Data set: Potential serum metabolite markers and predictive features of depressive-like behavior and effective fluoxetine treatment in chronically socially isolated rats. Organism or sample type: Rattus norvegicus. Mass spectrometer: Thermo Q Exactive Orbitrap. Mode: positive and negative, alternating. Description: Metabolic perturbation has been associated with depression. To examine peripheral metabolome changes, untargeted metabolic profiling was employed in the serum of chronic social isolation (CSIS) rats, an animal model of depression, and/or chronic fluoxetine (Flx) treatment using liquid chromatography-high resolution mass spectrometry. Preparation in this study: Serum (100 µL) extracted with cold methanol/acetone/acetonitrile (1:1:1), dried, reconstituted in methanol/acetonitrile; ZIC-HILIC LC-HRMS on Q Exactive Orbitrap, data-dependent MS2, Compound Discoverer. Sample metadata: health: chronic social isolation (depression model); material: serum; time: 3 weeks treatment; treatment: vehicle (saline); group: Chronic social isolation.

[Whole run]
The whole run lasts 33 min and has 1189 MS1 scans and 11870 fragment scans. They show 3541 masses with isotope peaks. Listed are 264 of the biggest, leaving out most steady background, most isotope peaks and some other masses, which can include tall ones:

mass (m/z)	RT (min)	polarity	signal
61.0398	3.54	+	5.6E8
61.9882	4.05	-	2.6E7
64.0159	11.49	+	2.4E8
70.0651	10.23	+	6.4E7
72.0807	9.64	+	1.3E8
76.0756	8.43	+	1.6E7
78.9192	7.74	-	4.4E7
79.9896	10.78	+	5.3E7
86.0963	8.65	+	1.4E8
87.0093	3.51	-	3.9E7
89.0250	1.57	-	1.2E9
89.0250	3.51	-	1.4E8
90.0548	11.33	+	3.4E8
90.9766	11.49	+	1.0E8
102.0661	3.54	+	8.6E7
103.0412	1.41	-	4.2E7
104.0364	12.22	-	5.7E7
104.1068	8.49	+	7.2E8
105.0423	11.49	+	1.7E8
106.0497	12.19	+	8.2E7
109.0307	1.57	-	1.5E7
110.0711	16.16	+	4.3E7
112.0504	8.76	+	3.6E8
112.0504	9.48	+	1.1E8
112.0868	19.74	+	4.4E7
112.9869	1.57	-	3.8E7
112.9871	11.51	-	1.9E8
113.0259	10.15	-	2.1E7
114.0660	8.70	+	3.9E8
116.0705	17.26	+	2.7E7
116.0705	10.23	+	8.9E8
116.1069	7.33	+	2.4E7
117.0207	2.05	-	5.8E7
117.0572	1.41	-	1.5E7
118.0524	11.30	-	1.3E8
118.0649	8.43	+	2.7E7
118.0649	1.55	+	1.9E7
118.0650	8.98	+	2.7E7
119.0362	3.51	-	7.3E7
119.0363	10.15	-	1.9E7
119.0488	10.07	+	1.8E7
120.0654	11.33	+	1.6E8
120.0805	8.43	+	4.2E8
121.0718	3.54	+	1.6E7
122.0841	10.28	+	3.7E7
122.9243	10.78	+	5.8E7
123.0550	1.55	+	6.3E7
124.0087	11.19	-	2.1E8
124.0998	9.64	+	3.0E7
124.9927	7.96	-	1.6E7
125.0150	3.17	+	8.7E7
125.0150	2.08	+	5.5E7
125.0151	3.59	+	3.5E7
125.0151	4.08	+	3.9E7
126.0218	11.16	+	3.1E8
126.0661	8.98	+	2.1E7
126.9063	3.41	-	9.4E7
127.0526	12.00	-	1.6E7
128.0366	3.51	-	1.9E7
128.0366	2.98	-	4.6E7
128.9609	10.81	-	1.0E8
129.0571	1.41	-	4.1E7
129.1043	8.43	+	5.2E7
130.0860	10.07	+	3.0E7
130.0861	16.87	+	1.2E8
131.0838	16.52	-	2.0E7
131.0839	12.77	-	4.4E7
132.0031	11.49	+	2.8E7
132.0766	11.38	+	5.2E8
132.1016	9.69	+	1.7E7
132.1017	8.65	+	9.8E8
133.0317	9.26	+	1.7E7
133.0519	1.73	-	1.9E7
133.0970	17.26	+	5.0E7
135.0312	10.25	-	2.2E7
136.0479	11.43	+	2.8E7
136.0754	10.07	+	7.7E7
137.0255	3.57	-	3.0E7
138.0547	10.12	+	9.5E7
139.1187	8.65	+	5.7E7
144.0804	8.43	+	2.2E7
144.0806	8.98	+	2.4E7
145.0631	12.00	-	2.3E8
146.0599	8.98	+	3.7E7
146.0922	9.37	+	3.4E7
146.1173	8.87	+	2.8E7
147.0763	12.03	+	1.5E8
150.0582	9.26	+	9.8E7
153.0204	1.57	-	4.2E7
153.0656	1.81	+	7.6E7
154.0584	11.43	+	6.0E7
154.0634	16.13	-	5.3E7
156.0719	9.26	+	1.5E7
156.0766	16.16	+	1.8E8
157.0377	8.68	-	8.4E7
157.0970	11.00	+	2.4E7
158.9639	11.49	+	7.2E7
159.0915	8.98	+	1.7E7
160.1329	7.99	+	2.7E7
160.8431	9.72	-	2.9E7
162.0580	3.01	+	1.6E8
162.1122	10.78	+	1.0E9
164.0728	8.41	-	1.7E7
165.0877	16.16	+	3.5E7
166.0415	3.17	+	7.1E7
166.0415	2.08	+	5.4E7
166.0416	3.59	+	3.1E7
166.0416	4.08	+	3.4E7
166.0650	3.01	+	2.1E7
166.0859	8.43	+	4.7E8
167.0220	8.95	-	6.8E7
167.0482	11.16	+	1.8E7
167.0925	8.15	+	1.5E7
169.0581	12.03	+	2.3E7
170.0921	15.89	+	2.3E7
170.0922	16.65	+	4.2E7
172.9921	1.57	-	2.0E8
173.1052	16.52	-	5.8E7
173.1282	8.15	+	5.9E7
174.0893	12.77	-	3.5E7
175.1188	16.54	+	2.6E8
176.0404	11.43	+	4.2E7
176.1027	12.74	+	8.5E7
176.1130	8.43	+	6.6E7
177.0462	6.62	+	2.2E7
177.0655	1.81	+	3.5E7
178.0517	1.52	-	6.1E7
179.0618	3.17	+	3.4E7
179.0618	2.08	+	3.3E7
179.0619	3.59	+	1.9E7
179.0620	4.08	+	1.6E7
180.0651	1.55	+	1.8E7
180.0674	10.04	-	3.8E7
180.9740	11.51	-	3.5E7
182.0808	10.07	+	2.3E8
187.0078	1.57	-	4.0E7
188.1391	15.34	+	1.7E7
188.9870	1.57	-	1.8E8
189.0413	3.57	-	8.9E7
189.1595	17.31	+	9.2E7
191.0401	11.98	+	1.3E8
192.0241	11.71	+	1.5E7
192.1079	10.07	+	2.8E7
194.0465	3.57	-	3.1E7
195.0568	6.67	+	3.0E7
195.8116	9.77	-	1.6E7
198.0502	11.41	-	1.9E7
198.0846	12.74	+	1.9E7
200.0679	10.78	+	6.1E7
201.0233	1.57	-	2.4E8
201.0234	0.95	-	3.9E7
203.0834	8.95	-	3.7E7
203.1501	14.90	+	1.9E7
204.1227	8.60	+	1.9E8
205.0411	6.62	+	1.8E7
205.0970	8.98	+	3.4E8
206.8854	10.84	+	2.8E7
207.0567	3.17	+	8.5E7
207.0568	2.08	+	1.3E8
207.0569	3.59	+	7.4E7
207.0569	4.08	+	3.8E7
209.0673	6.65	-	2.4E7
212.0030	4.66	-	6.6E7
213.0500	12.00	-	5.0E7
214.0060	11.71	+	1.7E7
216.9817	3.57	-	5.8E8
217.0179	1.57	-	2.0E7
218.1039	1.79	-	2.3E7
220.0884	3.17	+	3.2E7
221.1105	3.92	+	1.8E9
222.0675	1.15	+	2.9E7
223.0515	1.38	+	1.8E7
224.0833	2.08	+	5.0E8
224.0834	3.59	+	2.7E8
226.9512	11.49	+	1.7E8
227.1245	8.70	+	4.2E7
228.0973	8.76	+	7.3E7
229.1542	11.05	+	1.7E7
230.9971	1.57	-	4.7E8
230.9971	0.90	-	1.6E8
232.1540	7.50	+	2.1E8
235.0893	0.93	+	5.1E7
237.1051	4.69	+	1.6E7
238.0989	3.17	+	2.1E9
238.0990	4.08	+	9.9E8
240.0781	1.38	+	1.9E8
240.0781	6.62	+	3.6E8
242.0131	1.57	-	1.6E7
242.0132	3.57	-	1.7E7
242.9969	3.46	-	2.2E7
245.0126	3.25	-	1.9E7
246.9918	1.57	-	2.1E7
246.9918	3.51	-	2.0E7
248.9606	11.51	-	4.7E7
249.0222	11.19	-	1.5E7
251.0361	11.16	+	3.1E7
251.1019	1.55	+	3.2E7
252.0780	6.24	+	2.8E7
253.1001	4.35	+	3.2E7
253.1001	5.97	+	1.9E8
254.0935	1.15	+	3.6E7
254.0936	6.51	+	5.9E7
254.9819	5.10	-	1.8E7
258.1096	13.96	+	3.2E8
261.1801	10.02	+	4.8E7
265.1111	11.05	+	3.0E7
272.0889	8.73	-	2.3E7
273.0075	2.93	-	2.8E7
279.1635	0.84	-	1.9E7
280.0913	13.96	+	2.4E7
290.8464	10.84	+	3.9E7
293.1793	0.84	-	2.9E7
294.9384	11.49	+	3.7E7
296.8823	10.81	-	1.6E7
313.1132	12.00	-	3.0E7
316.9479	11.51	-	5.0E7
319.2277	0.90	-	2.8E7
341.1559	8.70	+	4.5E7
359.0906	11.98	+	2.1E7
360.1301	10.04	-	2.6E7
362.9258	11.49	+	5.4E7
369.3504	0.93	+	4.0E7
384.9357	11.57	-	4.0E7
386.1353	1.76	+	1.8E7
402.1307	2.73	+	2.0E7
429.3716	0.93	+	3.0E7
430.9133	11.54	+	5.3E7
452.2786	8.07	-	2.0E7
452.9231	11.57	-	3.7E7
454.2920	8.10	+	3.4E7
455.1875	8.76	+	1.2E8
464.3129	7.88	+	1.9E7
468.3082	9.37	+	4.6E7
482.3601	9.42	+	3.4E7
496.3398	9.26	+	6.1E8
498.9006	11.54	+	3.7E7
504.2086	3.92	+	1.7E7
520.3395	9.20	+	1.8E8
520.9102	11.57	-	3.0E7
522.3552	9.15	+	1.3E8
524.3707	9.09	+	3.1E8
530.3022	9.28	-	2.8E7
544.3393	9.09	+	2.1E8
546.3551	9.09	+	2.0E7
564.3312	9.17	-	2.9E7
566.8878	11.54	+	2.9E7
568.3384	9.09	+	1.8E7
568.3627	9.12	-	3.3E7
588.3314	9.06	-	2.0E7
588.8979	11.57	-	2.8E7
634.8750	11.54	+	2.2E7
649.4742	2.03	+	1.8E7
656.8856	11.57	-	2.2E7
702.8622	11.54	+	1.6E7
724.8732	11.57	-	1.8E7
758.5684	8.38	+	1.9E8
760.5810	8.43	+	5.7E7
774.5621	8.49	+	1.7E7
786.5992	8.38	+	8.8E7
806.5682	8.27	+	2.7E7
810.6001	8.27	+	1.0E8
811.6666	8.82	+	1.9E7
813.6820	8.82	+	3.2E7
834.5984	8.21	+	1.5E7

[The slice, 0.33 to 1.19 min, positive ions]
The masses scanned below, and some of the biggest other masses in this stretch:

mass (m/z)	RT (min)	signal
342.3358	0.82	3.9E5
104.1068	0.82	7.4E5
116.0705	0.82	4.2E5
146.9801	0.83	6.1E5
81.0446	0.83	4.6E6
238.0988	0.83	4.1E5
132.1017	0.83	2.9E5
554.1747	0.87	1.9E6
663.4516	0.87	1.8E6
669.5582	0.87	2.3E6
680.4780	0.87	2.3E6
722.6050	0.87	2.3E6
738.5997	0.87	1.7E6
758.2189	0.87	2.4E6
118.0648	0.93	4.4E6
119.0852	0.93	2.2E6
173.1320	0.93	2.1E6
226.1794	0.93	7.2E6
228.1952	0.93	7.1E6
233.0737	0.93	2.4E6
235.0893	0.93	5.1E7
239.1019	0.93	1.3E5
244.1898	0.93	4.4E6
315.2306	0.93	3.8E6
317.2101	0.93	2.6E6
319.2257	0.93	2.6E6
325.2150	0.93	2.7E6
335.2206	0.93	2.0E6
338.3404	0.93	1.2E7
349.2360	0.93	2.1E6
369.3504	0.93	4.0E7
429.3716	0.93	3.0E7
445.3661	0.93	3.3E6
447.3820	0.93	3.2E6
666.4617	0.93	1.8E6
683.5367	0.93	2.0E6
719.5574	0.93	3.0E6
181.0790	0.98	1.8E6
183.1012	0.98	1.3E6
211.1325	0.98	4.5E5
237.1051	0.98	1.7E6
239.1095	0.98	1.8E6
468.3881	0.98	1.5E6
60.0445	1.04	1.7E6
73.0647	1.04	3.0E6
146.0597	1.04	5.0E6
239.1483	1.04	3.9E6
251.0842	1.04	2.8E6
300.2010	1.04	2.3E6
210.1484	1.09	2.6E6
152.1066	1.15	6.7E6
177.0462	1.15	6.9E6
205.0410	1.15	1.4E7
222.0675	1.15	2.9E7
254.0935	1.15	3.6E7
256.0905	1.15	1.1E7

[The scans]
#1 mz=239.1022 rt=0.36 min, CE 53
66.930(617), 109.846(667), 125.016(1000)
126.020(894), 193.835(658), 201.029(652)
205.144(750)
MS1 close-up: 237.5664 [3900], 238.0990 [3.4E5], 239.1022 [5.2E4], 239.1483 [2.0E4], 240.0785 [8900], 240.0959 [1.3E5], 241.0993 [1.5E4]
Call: Best ion formula, uncertain: C11H15N2O4+. Much of the strong signal is not assigned to this ion.

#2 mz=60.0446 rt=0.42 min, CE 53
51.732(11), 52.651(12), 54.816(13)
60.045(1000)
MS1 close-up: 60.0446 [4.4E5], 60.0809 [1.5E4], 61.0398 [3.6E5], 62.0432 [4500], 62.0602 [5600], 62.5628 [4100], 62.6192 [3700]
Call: Best ion formula, uncertain: C2H6NO+. Possibly formed in the source.

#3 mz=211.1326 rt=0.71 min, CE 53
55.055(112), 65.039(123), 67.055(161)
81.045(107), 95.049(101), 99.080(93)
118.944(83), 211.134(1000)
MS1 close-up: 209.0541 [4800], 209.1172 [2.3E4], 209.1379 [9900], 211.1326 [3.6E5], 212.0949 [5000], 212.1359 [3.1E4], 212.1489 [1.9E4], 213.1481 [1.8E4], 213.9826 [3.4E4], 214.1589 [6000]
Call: Fragment formulas: 67.055 C5H7+, 65.039 C5H5+, 55.055 C4H7+. C12H19O3+; most likely C12H18O3 as [M+H]+. No structure assigned. Confidence 0.70.
Chance of each structure for C12H18O3 [M+H]+:
- 0.30 Jasmonic acid, CCC=CCC1C(=O)CCC1CC(=O)O
- 0.70 not listed

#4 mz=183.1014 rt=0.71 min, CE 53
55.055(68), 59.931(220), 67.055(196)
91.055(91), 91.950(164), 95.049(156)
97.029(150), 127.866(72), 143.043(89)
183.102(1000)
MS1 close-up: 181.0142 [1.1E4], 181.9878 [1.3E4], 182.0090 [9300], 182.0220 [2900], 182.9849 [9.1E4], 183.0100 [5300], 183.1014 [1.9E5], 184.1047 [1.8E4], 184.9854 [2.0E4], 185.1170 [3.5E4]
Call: C10H15O3+; most likely C10H14O3 as [M+H]+. No structure assigned. Confidence 0.72.

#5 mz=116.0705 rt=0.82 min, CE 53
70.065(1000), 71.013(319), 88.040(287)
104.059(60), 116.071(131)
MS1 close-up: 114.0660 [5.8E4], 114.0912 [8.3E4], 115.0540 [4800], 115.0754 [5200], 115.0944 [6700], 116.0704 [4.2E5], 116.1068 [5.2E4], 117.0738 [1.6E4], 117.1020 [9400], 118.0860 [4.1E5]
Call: Neutral losses: C2H4 to 88.040, C2H7N to 71.013, CH2O2 to 70.065. Assigned ions: 71.013 C3H3O2+, 70.065 C4H8N+. C5H10NO2+; most likely C5H9NO2 as [M+H]+. No structure assigned. Confidence 0.88. Likely class: Carboxylic acids and derivatives.
Chance of each structure for C5H9NO2 [M+H]+:
- 0.41 Proline, O=C(O)C1CCCN1
- 0.59 not listed

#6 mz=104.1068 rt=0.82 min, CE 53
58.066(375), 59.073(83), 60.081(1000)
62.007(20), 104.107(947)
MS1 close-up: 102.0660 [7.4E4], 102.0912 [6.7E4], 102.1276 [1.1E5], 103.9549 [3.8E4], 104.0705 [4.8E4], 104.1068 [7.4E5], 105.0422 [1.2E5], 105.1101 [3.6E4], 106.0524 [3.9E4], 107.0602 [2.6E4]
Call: Neutral losses: C2H6O to 58.066. Assigned ions: 60.081 C3H10N+, 58.066 C3H8N+. [M]+ of C5H14NO; a weak lead is Choline, C[N+](C)(C)CCO or something close to it. Confidence 0.62. Likely class: Organonitrogen compounds.
Chance of each structure for C5H14NO [M]+:
- 0.47 Choline, C[N+](C)(C)CCO
- 0.53 not listed

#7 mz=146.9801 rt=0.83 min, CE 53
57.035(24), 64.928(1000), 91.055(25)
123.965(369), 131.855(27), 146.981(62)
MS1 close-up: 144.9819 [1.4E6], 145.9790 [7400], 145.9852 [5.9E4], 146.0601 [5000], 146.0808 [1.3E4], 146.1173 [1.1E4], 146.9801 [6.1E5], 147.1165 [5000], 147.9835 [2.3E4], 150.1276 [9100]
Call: Reads as inorganic or metal-containing ion. Confidence 0.65.

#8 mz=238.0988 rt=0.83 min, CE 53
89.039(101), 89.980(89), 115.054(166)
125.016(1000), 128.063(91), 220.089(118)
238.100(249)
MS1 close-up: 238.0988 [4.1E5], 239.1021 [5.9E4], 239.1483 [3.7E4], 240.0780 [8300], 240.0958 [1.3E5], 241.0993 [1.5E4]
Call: Neutral losses: H2O to 220.089. Fragments: 220.089 C13H15ClN+, 125.016 C7H6Cl+, 115.054 C9H7+, 89.039 C7H5+. [M+H]+ of C13H16ClNO; probably Ketamine, CNC1(c2ccccc2Cl)CCCCC1=O or a near isomer. Confidence 0.88. Likely class: Benzene and substituted derivatives.
Chance of each structure for C13H16ClNO [M+H]+:
- 0.44 Ketamine, CNC1(c2ccccc2Cl)CCCCC1=O
- 0.04 2-(4-chlorophenyl)-2-(methylamino)cyclohexan-1-one, CNC1(c2ccc(Cl)cc2)CCCCC1=O
- 0.52 not listed

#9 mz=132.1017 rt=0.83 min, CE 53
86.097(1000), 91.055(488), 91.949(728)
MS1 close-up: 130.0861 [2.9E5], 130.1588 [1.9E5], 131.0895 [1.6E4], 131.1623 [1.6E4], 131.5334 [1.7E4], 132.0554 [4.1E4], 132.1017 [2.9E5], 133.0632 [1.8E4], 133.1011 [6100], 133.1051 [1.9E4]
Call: Neutral losses: CH2O2 to 86.097. C6H14NO2+; most likely C6H13NO2 as [M+H]+. No structure assigned.

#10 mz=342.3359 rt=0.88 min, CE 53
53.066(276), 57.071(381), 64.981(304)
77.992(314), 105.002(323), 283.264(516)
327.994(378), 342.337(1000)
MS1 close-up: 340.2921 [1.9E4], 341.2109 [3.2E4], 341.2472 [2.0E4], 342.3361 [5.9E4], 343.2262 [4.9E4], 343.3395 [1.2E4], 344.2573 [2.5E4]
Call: Neutral losses: C3H9N to 283.264. Fragments: 283.264 C18H35O2+, 57.071 C4H9+. The ion is C21H44NO2+.

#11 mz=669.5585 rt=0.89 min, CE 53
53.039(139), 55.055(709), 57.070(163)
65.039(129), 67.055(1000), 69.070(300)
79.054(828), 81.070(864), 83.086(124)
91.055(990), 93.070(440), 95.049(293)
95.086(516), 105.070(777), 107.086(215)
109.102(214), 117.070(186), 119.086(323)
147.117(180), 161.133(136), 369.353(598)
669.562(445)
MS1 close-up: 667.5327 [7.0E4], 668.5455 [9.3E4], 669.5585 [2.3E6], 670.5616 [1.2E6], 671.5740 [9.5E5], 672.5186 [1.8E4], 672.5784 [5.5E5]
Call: Assigned ions: 91.055 C7H7+, 67.055 C5H7+. Best ion formula, uncertain: C47H73O2+. Confidence 0.59.
Chance of each structure for C47H72O2 [M+H]+:
- 0.39 CC(C=CC1=C(C)CCCC1(C)C)=CC=CC(C)=CC(=O)OC1CCC2(C)C(=CCC3C4CC(C(C)CCCC(C)C)CC4(C)CCC32)C1
- 0.05 CC(C=CC1=C(C)CCCC1(C)C)=CC=CC(C)=CC(=O)OC1CCC2(C)C(=CCC3C2CCC2(C)C(C(C)CCCC(C)C)CCC32)C1
- 0.56 not listed

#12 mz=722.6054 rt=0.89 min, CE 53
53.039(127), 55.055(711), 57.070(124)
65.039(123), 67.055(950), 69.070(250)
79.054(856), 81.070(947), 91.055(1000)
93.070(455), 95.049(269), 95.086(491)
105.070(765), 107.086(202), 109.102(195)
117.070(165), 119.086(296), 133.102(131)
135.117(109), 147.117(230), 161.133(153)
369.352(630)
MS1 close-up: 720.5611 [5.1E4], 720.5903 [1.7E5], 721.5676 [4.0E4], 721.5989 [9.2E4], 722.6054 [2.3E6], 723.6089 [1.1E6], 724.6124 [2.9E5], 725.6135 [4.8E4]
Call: Ranked ion formulas (unconfirmed): C47H80NO4+, score 0.53. If right, neutral C47H76O4, [M+NH4]+.

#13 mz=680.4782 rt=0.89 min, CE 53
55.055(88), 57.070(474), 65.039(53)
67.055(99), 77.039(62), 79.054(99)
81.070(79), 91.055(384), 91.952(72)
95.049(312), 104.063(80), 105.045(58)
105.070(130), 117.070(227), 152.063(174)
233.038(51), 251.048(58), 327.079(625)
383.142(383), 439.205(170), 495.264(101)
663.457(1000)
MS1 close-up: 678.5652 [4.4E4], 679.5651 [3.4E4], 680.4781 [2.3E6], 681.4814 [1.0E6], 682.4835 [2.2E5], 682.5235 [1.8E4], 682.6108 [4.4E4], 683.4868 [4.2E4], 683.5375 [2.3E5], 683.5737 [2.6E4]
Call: Fragment formulas: 663.457 C42H64O4P+, 327.079 C18H16O4P+. [M+NH4]+ of C42H63O4P; probably Tris(2,4-di-tert-butylphenyl)phosphate, CC(C)(C)c1ccc(OP(=O)(Oc2ccc(C(C)(C)C)cc2C(C)(C)C)Oc2ccc(C(C)(C)C)cc2C(C)(C)C)c(C(C)(C)C)c1 or a near isomer. Confidence 0.71. Likely class: Organic phosphoric acids and derivatives.
Chance of each structure for C42H63O4P [M+NH4]+:
- 0.34 Tris(2,4-di-tert-butylphenyl)phosphate, CC(C)(C)c1ccc(OP(=O)(Oc2ccc(C(C)(C)C)cc2C(C)(C)C)Oc2ccc(C(C)(C)C)cc2C(C)(C)C)c(C(C)(C)C)c1
- 0.06 tris(3,5-ditert-butylphenyl) phosphate, CC(C)(C)c1cc(OP(=O)(Oc2cc(C(C)(C)C)cc(C(C)(C)C)c2)Oc2cc(C(C)(C)C)cc(C(C)(C)C)c2)cc(C(C)(C)C)c1
- 0.05 tris[4-(2,4,4-trimethylpentan-2-yl)phenyl] phosphate, CC(C)(C)CC(C)(C)c1ccc(OP(=O)(Oc2ccc(C(C)(C)CC(C)(C)C)cc2)Oc2ccc(C(C)(C)CC(C)(C)C)cc2)cc1
- 0.03 tris(3,4-ditert-butylphenyl) phosphate, CC(C)(C)c1ccc(OP(=O)(Oc2ccc(C(C)(C)C)c(C(C)(C)C)c2)Oc2ccc(C(C)(C)C)c(C(C)(C)C)c2)cc1C(C)(C)C
- 0.52 not listed

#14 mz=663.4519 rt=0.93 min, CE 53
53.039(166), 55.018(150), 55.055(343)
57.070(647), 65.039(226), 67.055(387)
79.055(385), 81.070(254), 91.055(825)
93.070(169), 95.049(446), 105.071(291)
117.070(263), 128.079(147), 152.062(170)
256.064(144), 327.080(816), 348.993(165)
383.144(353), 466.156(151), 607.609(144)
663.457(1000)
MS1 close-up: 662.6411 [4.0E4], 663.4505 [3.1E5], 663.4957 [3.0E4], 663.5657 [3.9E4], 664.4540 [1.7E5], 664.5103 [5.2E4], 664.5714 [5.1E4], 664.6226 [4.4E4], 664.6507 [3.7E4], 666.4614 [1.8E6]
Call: Appears at about the same time as scan 13, and together they fit one molecule, C42H63O4P, as [M+NH4]+ there and [M+H]+ here. So this ion is probably C42H64O4P+.
Chance of each structure for C42H63O4P [M+H]+:
- 0.20 Tris(2,4-di-tert-butylphenyl)phosphate, CC(C)(C)c1ccc(OP(=O)(Oc2ccc(C(C)(C)C)cc2C(C)(C)C)Oc2ccc(C(C)(C)C)cc2C(C)(C)C)c(C(C)(C)C)c1
- 0.03 tris(3,4-ditert-butylphenyl) phosphate, CC(C)(C)c1ccc(OP(=O)(Oc2ccc(C(C)(C)C)c(C(C)(C)C)c2)Oc2ccc(C(C)(C)C)c(C(C)(C)C)c2)cc1C(C)(C)C
- 0.03 tris[4-(2,4,4-trimethylpentan-2-yl)phenyl] phosphate, CC(C)(C)CC(C)(C)c1ccc(OP(=O)(Oc2ccc(C(C)(C)CC(C)(C)C)cc2)Oc2ccc(C(C)(C)CC(C)(C)C)cc2)cc1
- 0.74 not listed

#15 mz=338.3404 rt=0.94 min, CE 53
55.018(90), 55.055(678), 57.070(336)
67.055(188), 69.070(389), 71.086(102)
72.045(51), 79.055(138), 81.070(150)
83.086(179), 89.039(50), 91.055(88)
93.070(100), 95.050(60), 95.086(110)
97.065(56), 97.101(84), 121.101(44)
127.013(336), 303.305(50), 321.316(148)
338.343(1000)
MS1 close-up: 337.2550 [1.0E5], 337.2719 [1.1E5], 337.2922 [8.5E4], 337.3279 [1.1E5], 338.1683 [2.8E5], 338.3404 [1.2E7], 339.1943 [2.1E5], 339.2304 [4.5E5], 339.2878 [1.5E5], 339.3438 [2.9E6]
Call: Neutral losses: NH3 to 321.316. Assigned product ions: 69.070 C5H9+, 55.055 C4H7+. Best ion formula, uncertain: C22H44NO+. Confidence 0.89.

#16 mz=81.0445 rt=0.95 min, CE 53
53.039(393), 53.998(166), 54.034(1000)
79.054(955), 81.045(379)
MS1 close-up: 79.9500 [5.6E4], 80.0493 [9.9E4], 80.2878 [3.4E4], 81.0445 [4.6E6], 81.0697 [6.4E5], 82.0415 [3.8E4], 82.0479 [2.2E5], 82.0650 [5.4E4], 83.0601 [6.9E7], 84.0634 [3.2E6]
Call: Neutral losses: HCN to 54.034. C4H5N2+; most likely C4H4N2 as [M+H]+. No structure assigned.

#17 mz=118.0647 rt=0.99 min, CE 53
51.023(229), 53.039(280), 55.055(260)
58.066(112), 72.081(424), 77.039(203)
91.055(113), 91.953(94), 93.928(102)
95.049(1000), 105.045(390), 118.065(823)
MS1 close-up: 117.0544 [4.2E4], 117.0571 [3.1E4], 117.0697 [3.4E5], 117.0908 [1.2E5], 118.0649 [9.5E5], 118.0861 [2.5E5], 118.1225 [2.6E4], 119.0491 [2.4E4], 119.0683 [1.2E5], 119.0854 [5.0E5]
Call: Neutral losses: HCN to 91.055. The ion is C8H8N+.

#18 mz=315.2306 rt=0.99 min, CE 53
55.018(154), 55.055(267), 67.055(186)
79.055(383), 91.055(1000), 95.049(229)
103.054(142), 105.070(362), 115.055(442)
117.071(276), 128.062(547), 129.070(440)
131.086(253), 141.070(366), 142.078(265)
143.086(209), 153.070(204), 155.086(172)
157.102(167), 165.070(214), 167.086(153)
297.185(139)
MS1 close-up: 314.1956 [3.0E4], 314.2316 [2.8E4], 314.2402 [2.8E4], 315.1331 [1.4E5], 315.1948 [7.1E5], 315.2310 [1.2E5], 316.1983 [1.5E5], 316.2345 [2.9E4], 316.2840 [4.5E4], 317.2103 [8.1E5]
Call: Peaks explained: 129.070 C10H9+, 115.055 C9H7+, 91.055 C7H7+. The ion is C21H31O2+. Confidence 0.99. The spectrum may be mixed.

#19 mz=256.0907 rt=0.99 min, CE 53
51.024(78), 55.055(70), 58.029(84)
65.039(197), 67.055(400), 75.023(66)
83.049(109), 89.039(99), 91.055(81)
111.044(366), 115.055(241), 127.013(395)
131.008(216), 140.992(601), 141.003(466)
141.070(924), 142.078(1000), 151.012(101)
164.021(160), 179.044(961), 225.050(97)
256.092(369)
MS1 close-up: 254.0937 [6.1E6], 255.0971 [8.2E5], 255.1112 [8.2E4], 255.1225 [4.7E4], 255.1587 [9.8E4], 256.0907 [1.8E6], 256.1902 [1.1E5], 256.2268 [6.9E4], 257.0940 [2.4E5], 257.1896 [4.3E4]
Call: Best ion formula, uncertain: C13H17ClNO2+. What was isolated is the M+2 isotope of that ion. Confidence 0.72.

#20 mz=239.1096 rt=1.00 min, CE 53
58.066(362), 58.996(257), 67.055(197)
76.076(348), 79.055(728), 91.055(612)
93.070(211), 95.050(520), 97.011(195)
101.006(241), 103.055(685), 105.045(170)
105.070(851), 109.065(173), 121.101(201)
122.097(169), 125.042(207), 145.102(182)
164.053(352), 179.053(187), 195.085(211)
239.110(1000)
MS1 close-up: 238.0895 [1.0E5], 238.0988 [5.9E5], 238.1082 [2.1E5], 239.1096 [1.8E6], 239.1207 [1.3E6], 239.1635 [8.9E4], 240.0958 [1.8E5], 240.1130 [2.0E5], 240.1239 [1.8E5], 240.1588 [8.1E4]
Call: Not annotated.

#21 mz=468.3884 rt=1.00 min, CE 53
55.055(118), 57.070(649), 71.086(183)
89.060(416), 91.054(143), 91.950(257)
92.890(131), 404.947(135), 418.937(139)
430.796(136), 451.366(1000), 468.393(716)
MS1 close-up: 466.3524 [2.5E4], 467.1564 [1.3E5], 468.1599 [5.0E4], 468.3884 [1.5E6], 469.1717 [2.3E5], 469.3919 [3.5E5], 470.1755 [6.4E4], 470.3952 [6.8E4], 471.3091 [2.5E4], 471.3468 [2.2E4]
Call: Peaks explained: 451.366 C24H51O7+, 57.070 C4H9+. [M+NH4]+ of C24H50O7; a weak lead is Hexaethylene glycol monododecyl ether, CCCCCCCCCCCCOCCOCCOCCOCCOCCOCCO or something close to it. Confidence 0.66.

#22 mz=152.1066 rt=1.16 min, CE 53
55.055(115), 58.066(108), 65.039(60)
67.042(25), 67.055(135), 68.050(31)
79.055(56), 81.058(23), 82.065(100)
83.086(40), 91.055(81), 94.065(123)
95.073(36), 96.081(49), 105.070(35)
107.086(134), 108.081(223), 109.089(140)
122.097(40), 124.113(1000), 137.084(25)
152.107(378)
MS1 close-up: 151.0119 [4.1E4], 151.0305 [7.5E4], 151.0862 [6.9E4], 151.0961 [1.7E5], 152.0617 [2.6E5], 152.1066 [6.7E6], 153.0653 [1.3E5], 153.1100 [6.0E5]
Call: Assigned ions: 124.113 C8H14N+, 108.081 C7H10N+, 67.055 C5H7+. The ion is C9H14NO+. Confidence 0.99.

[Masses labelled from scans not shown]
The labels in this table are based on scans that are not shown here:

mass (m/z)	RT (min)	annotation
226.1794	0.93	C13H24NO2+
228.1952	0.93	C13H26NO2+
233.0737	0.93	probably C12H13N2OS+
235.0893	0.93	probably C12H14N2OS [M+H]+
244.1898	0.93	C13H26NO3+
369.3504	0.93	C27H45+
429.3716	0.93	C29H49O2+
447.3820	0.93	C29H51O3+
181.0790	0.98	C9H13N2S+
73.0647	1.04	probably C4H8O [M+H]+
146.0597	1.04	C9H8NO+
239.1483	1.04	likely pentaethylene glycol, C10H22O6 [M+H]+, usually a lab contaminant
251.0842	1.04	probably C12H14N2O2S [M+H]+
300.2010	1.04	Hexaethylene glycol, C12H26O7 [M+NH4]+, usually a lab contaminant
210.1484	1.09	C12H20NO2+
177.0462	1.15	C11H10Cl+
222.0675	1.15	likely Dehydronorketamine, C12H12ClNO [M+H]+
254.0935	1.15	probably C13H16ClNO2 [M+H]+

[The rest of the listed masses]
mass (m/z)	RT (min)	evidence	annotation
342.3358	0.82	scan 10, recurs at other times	probably C21H44NO2+ (perhaps background, or a peak's tail)
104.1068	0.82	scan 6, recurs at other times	tentatively Choline or an isomer, C5H14NO [M]+ (perhaps background, or a peak's tail)
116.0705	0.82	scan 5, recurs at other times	probably C5H9NO2 [M+H]+ (perhaps background, or a peak's tail)
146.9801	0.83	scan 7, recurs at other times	probably an inorganic or metal-containing ion (perhaps background, or a peak's tail)
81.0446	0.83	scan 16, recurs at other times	probably C4H4N2 [M+H]+ (perhaps background, or a peak's tail)
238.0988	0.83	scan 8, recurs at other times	likely Ketamine or an isomer, C13H16ClNO [M+H]+ (perhaps background, or a peak's tail)
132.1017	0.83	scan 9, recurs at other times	probably C6H13NO2 [M+H]+ (perhaps background, or a peak's tail)
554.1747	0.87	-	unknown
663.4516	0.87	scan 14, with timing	probably [M+H]+ of the molecule that gives 680.4780 (likely Tris(2,4-di-tert-butylphenyl)phosphate or an isomer), usually a lab contaminant
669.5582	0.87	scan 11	tentatively C47H73O2+
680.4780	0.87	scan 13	likely Tris(2,4-di-tert-butylphenyl)phosphate or an isomer, C42H63O4P [M+NH4]+, usually a lab contaminant
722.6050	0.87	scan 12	unknown
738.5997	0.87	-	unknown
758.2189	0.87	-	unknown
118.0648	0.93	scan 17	probably C8H8N+
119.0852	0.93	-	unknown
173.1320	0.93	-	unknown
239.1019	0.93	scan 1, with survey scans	probably an isotope peak of 237.1051, and not the ion that its scan alone suggests
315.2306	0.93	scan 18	C21H31O2+ (the spectrum may be mixed)
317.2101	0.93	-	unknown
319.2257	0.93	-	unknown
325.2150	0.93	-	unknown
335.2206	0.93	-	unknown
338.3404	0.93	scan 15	tentatively C22H44NO+
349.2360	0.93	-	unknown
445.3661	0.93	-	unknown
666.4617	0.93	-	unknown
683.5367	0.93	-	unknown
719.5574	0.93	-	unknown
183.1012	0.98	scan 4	probably C10H14O3 [M+H]+
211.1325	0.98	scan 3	probably C12H18O3 [M+H]+
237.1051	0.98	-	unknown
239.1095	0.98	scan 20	unknown
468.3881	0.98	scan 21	tentatively Hexaethylene glycol monododecyl ether or an isomer, C24H50O7 [M+NH4]+, usually a lab contaminant
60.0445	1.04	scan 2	tentatively C2H6NO+
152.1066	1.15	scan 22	C9H14NO+
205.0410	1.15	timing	probably [M+H-NH3]+ of the molecule that gives 222.0675 (likely Dehydronorketamine)
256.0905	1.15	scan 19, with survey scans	probably an isotope peak of 254.0935

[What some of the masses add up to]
- At 0.87 min, 2 masses probably come from one molecule, likely Tris(2,4-di-tert-butylphenyl)phosphate or an isomer (C42H63O4P), usually a lab contaminant: 680.4780 [M+NH4]+ and 663.4516 [M+H]+.
- At 1.15 min, 2 masses probably come from one molecule, likely Dehydronorketamine (C12H12ClNO): 222.0675 [M+H]+ and 205.0410 [M+H-NH3]+.